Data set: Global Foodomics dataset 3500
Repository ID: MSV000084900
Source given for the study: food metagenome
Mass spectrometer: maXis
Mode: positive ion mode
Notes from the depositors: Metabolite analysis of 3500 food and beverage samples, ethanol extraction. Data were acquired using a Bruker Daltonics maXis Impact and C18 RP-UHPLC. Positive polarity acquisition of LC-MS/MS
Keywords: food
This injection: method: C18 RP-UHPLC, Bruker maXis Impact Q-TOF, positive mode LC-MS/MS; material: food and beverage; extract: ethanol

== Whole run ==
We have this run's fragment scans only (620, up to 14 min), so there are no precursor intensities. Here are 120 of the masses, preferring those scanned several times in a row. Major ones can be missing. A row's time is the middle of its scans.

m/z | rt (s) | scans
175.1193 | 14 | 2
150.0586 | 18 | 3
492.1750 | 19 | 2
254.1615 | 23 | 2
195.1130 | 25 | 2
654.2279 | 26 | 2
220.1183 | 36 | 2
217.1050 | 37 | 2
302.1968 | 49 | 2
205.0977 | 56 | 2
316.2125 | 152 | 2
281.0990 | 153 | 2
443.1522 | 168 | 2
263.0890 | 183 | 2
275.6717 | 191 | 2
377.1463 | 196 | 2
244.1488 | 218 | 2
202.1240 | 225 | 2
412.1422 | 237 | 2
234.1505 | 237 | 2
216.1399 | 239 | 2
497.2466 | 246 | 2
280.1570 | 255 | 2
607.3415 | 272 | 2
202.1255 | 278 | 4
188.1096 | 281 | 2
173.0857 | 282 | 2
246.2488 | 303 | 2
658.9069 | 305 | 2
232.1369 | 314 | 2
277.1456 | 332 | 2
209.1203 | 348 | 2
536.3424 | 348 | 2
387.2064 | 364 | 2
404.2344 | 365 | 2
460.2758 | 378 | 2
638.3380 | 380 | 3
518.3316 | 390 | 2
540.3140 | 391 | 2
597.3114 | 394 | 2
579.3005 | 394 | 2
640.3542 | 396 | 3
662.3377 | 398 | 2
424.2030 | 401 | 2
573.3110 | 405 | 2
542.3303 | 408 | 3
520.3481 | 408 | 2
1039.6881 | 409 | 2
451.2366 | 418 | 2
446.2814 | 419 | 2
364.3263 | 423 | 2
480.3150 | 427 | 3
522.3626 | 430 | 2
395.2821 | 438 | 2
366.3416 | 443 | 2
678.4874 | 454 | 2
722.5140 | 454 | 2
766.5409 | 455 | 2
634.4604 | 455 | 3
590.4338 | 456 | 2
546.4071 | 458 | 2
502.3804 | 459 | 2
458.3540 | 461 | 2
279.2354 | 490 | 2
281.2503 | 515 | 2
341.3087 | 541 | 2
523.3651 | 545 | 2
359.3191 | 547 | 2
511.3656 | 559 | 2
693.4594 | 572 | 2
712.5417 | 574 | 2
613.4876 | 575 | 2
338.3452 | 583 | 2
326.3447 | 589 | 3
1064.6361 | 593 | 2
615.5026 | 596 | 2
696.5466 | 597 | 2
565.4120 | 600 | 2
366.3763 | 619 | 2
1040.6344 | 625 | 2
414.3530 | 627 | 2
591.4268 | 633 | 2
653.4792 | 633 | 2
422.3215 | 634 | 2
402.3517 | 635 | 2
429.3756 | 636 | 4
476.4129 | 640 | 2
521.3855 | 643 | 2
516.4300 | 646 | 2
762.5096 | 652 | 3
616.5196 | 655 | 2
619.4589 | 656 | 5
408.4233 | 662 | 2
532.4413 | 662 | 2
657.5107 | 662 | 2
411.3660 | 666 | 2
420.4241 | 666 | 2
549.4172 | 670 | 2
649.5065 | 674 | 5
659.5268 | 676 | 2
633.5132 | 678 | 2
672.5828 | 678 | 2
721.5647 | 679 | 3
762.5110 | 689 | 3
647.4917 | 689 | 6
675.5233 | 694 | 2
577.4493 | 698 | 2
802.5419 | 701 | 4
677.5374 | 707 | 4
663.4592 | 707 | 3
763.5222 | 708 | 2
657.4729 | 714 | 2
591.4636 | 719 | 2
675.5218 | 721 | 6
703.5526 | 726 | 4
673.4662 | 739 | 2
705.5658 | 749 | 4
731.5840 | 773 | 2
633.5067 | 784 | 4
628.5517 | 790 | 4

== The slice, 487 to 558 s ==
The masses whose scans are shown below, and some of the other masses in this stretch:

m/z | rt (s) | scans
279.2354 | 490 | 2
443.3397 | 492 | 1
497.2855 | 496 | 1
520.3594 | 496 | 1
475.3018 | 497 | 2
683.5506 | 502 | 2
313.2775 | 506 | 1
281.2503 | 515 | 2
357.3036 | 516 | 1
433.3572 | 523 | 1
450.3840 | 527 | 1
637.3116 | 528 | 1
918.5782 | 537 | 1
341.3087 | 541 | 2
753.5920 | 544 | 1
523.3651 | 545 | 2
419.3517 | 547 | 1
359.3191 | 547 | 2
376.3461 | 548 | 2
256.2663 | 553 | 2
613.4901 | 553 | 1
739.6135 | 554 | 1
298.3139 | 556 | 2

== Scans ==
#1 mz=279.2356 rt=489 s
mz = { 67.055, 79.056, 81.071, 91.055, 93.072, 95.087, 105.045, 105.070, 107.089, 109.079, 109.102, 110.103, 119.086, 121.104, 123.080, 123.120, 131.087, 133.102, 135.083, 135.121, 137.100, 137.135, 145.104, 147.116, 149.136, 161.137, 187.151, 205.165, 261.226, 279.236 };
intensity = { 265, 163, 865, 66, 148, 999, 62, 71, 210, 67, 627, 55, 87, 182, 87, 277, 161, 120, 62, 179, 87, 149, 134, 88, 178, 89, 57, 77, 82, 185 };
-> Tentative composition C18H31O2+.
Annotated peaks: 279.236 precursor | 147.116 C11H15+ | 133.102 C10H13+ | 131.087 C10H11+ | 123.080 C8H11O+ | 119.086 C9H11+ | 109.102 C8H13+ | 105.070 C8H9+ | 95.087 C7H11+ | 93.072 C7H9+ | 91.055 C7H7+ | 81.071 C6H9+ | 79.056 C6H7+ | 67.055 C5H7+

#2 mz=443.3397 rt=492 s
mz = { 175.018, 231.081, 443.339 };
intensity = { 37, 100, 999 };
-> Tentative composition C23H48NaO6+. This ion alone may not settle the call.

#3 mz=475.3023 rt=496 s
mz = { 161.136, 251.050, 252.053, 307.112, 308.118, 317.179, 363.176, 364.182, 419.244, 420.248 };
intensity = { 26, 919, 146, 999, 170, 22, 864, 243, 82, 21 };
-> C28H44O4P+; most likely C28H43O4P as [M+H]+. No structure assigned. Class: Organic phosphoric acids and derivatives.
Annotated peaks: 363.176 C20H28O4P+ | 307.112 C16H20O4P+

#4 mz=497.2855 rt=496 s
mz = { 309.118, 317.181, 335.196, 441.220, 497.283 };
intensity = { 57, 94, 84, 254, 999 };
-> Comes out with scan 3, and the two masses fit one molecule, C28H43O4P, as [M+H]+ there and [M+Na]+ here. [M+Na]+ of C28H43O4P; best candidate, uncertain: bis(2,4-ditert-butylphenyl) hydrogen phosphate, CC(C)(C)c1ccc(OP(=O)(O)Oc2ccc(C(C)(C)C)cc2C(C)(C)C)c(C(C)(C)C)c1. Class: Organic phosphoric acids and derivatives. This ion alone may not settle the call.
Annotated peaks: 497.283 precursor | 441.220 C24H35NaO4P+ (loss of C4H8)

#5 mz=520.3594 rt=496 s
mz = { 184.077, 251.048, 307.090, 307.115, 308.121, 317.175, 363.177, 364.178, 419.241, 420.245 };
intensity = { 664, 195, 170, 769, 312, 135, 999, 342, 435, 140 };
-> Tentative composition C30H51NO4P+.
Annotated peaks: 363.177 C20H28O4P+ | 184.077 C12H10NO+

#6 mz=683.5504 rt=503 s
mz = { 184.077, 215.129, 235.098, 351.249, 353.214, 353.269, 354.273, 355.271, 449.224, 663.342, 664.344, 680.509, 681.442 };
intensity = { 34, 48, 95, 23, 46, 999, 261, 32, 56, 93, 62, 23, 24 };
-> Composition C38H76NaO8+; not identified further.
Annotated peaks: 215.129 C11H19O4+

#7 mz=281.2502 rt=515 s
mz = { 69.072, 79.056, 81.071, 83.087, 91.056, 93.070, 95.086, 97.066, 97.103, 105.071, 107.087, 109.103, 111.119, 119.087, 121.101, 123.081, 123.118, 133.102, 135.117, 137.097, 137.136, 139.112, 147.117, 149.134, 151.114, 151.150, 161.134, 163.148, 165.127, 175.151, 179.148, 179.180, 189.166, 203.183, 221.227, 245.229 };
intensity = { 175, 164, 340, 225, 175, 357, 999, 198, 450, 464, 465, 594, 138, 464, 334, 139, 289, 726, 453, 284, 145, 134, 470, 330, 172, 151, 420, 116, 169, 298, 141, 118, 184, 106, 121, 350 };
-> Composition C18H33O2+; not identified further. Class: Fatty Acyls.
Annotated peaks: 245.229 C18H29+ (loss of 2 H2O) | 221.227 C16H29+ (loss of C2H4O2) | 179.180 C13H23+ | 165.127 C11H17O+ | 163.148 C12H19+ | 151.150 C11H19+ | 151.114 C10H15O+ | 149.134 C11H17+ | 147.117 C11H15+ | 139.112 C9H15O+ | 137.097 C9H13O+ | 135.117 C10H15+ | 133.102 C10H13+ | 123.118 C9H15+ | 123.081 C8H11O+ | 121.101 C9H13+ | 119.087 C9H11+ | 111.119 C8H15+ | 109.103 C8H13+ | 107.087 C8H11+ | 105.071 C8H9+ | 97.103 C7H13+ | 97.066 C6H9O+ | 95.086 C7H11+ | 93.070 C7H9+ | 91.056 C7H7+ | 83.087 C6H11+ | 81.071 C6H9+ | 79.056 C6H7+ | 69.072 C5H9+

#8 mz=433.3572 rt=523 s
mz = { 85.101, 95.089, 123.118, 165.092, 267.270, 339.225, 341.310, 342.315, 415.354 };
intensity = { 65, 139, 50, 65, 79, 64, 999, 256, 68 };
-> Tentatively 3-(2,3-Dihydroxypropoxy)-2-hydroxypropyl stearate, CCCCCCCCCCCCCCCCCC(=O)OCC(O)COCC(O)CO or a related isomer (C24H48O6, [M+H]+). Class: Glycerolipids.
Annotated peaks: 341.310 C21H41O3+ (loss of C3H8O3) | 267.270 C18H35O+ | 165.092 C10H13O2+ | 123.118 C9H15+ | 85.101 C6H13+

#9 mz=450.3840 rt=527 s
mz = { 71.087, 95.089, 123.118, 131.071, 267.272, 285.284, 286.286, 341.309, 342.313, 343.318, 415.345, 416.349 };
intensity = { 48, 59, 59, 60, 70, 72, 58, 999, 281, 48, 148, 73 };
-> Elutes with scan 8, and together they fit one molecule, C24H48O6, as [M+H]+ there and [M+NH4]+ here. That would make the ion C24H52NO6+.
Annotated peaks: 415.345 C24H47O5+ (loss of H2O + NH3) | 341.309 C21H41O3+ | 131.071 C6H11O3+ | 123.118 C9H15+ | 71.087 C5H11+
Chance of each structure for C24H48O6 [M+NH4]+: 0.21 3-(2,3-Dihydroxypropoxy)-2-hydroxypropyl stearate, CCCCCCCCCCCCCCCCCC(=O)OCC(O)COCC(O)CO | 0.07 CCCCCCCCCCCCCCCCCC(=O)OC(CO)COCC(O)CO | 0.06 CC(C)CCCCCCCCCCCCCCC(=O)OCC(O)COCC(O)CO | 0.05 [2-(2,3-dihydroxypropoxy)-3-hydroxypropyl] octadecanoate, CCCCCCCCCCCCCCCCCC(=O)OCC(CO)OCC(O)CO | 0.61 something else

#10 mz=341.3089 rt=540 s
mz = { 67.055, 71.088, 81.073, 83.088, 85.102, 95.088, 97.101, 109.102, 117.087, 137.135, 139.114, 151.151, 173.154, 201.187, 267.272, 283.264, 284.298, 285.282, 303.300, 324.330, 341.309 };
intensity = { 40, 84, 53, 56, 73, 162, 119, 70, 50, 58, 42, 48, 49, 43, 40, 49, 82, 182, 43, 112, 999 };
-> Tentatively the lipid MG 18:0 (C21H42O4, [M+H-H2O]+). This scan alone may not settle the call.
Annotated peaks: 341.309 precursor | 285.282 C18H37O2+ (loss of C3H4O) | 283.264 C18H35O2+ (loss of C3H6O) | 267.272 C18H35O+ (loss of C3H6O2) | 201.187 C12H25O2+ | 173.154 C10H21O2+ | 109.102 C8H13+ | 97.101 C7H13+ | 95.088 C7H11+ | 85.102 C6H13+ | 67.055 C5H7+

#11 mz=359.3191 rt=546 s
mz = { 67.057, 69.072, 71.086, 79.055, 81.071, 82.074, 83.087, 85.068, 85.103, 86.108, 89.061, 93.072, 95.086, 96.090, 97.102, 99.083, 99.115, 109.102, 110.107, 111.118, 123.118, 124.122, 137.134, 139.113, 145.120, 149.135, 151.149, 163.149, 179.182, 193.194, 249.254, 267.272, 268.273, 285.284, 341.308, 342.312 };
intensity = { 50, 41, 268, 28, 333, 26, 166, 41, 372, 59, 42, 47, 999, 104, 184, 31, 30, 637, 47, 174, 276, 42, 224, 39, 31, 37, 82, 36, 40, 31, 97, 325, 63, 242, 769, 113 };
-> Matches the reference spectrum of MG 18:0: C21H42O4, ion [M+H]+. (monoacylglycerol).
Annotated peaks: 341.308 C21H41O3+ (loss of H2O) | 267.272 C18H35O+ (loss of C3H8O3) | 179.182 C13H23+ | 151.149 C11H19+ | 137.134 C10H17+ | 123.118 C9H15+ | 111.118 C8H15+ | 109.102 C8H13+ | 99.083 C6H11O+ | 97.102 C7H13+ | 95.086 C7H11+ | 85.103 C6H13+ | 83.087 C6H11+ | 81.071 C6H9+ | 71.086 C5H11+ | 69.072 C5H9+

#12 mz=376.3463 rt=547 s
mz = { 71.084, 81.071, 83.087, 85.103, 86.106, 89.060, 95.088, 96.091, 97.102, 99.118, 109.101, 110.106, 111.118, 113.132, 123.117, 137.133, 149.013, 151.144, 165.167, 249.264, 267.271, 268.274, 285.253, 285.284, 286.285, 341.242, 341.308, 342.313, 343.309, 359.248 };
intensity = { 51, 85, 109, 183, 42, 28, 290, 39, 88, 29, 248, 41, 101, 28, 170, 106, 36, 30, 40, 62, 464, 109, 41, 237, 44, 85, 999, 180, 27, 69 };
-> Elutes with scan 11, and together they fit one molecule, C21H42O4, as [M+H]+ there and [M+NH4]+ here. Probably MG 18:0, C21H42O4, as [M+NH4]+.
Annotated peaks: 341.308 C21H41O3+ (loss of H2O + NH3) | 267.271 C18H35O+ | 137.133 C10H17+ | 123.117 C9H15+ | 111.118 C8H15+ | 109.101 C8H13+ | 97.102 C7H13+ | 95.088 C7H11+ | 85.103 C6H13+ | 83.087 C6H11+ | 81.071 C6H9+

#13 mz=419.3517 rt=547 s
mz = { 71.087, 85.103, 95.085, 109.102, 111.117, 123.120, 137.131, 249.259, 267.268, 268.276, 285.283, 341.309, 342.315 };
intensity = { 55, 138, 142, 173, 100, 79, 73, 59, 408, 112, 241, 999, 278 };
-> Ranked ion formulas (unconfirmed): C27H47O3+, score 0.60. If C27H47O3+: fragments: 341.309 C21H41O3+, 285.283 C18H37O2+, 267.268 C18H35O+, 249.259 C18H33+, 111.117 C8H15+, 109.102 C8H13+, 95.085 C7H11+, 71.087 C5H11+.

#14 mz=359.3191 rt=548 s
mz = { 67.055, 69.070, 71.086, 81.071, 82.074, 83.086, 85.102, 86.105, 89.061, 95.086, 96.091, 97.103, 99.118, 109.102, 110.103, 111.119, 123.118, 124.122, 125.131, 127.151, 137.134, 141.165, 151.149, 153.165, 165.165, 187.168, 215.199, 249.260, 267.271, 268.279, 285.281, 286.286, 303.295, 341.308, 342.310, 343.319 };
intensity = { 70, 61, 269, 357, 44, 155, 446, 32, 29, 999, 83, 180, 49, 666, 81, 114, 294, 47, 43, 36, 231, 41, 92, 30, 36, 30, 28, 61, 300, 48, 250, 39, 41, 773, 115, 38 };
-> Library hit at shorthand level: MG 18:0 | C21H42O4 | [M+H]+.
Annotated peaks: 341.308 C21H41O3+ (loss of H2O) | 285.281 C18H37O2+ (loss of C3H6O2) | 267.271 C18H35O+ (loss of C3H8O3) | 249.260 C18H33+ | 165.165 C12H21+ | 151.149 C11H19+ | 137.134 C10H17+ | 123.118 C9H15+ | 111.119 C8H15+ | 109.102 C8H13+ | 99.118 C7H15+ | 97.103 C7H13+ | 95.086 C7H11+ | 85.102 C6H13+ | 83.086 C6H11+ | 81.071 C6H9+ | 71.086 C5H11+ | 69.070 C5H9+ | 67.055 C5H7+

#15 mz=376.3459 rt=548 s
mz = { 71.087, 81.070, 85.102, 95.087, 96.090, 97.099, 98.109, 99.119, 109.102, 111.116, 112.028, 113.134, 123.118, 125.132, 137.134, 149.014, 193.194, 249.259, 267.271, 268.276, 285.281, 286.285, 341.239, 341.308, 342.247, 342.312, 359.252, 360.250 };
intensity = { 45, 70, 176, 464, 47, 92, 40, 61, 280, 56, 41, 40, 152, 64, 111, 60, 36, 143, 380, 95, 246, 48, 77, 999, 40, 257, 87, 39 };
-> Appears at about the same time as scan 11, and together they fit one molecule, C21H42O4, as [M+H]+ there and [M+NH4]+ here. The ion is then C21H46NO4+.
Annotated peaks: 341.308 C21H41O3+ (loss of H2O + NH3) | 285.281 C18H37O2+ (loss of C3H9NO2) | 267.271 C18H35O+ | 249.259 C18H33+ | 137.134 C10H17+ | 125.132 C9H17+ | 123.118 C9H15+ | 111.116 C8H15+ | 109.102 C8H13+ | 99.119 C7H15+ | 95.087 C7H11+ | 85.102 C6H13+ | 81.070 C6H9+ | 71.087 C5H11+

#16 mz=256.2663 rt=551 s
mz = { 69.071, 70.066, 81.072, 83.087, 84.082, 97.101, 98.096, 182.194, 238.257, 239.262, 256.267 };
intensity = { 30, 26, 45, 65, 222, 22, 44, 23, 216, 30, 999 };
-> C16H34NO+; most likely C16H33NO as [M+H]+. No structure assigned.
Annotated peaks: 256.267 precursor | 98.096 C6H12N+ | 97.101 C7H13+ | 84.082 C5H10N+ | 83.087 C6H11+ | 81.072 C6H9+ | 70.066 C4H8N+ | 69.071 C5H9+

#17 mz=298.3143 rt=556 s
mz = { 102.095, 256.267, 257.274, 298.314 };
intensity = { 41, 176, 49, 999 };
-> Likely 3-methylbutan-1-amine tetradecanoyl chloride, CCCCCCCCCCCCCC(=O)NCCC(C)C or a close isomer (C19H39NO, [M+H]+). Class: Fatty Acyls. This scan alone may not settle the call.
Annotated peaks: 298.314 precursor | 256.267 C16H34NO+ (loss of C3H6)

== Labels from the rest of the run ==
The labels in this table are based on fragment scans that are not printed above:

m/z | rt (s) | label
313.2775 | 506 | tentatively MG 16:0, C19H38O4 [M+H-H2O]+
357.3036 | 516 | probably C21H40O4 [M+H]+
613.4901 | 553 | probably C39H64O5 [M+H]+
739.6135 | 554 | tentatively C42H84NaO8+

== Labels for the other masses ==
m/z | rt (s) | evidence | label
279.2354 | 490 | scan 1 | tentatively C18H31O2+
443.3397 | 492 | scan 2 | tentatively C23H48NaO6+
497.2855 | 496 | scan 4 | tentatively bis(2,4-ditert-butylphenyl) hydrogen phosphate, C28H43O4P [M+Na]+, usually a lab contaminant
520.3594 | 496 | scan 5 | tentatively C30H51NO4P+
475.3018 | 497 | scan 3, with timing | probably [M+H]+ of the molecule that gives 497.2855 (C28H43O4P), usually a lab contaminant
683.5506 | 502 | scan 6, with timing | probably [2M+Na]+ of the molecule that gives 313.2775 (tentatively MG 16:0)
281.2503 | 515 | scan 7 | C18H33O2+
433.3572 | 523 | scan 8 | tentatively 3-(2,3-Dihydroxypropoxy)-2-hydroxypropyl stearate or an isomer, C24H48O6 [M+H]+, usually a lab contaminant
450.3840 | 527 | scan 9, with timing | probably [M+NH4]+ of the molecule that gives 433.3572 (C24H48O6), usually a lab contaminant
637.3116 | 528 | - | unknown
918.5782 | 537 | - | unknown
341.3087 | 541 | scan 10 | tentatively MG 18:0, C21H42O4 [M+H-H2O]+
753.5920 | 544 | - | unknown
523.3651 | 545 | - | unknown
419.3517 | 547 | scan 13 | unknown
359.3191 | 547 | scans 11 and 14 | putatively MG 18:0, C21H42O4 [M+H]+
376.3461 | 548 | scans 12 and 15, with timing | probably [M+NH4]+ of the molecule that gives 359.3191 (putatively MG 18:0)
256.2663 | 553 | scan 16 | probably C16H33NO [M+H]+
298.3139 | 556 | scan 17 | likely 3-methylbutan-1-amine tetradecanoyl chloride or an isomer, C19H39NO [M+H]+

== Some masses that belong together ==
- At 496 s, 2 masses probably come from one molecule, tentatively bis(2,4-ditert-butylphenyl) hydrogen phosphate (C28H43O4P), usually a lab contaminant: 497.2855 [M+Na]+ and 475.3018 [M+H]+.
- At 506 s, 2 masses probably come from one molecule, tentatively MG 16:0 (C19H38O4): 313.2775 [M+H-H2O]+ and 683.5506 [2M+Na]+.
- At 523 s, 2 masses probably come from one molecule, tentatively 3-(2,3-Dihydroxypropoxy)-2-hydroxypropyl stearate or an isomer (C24H48O6), usually a lab contaminant: 433.3572 [M+H]+ and 450.3840 [M+NH4]+.
- At 547 s, 2 masses probably come from one molecule, putatively MG 18:0 (C21H42O4): 359.3191 [M+H]+ and 376.3461 [M+NH4]+.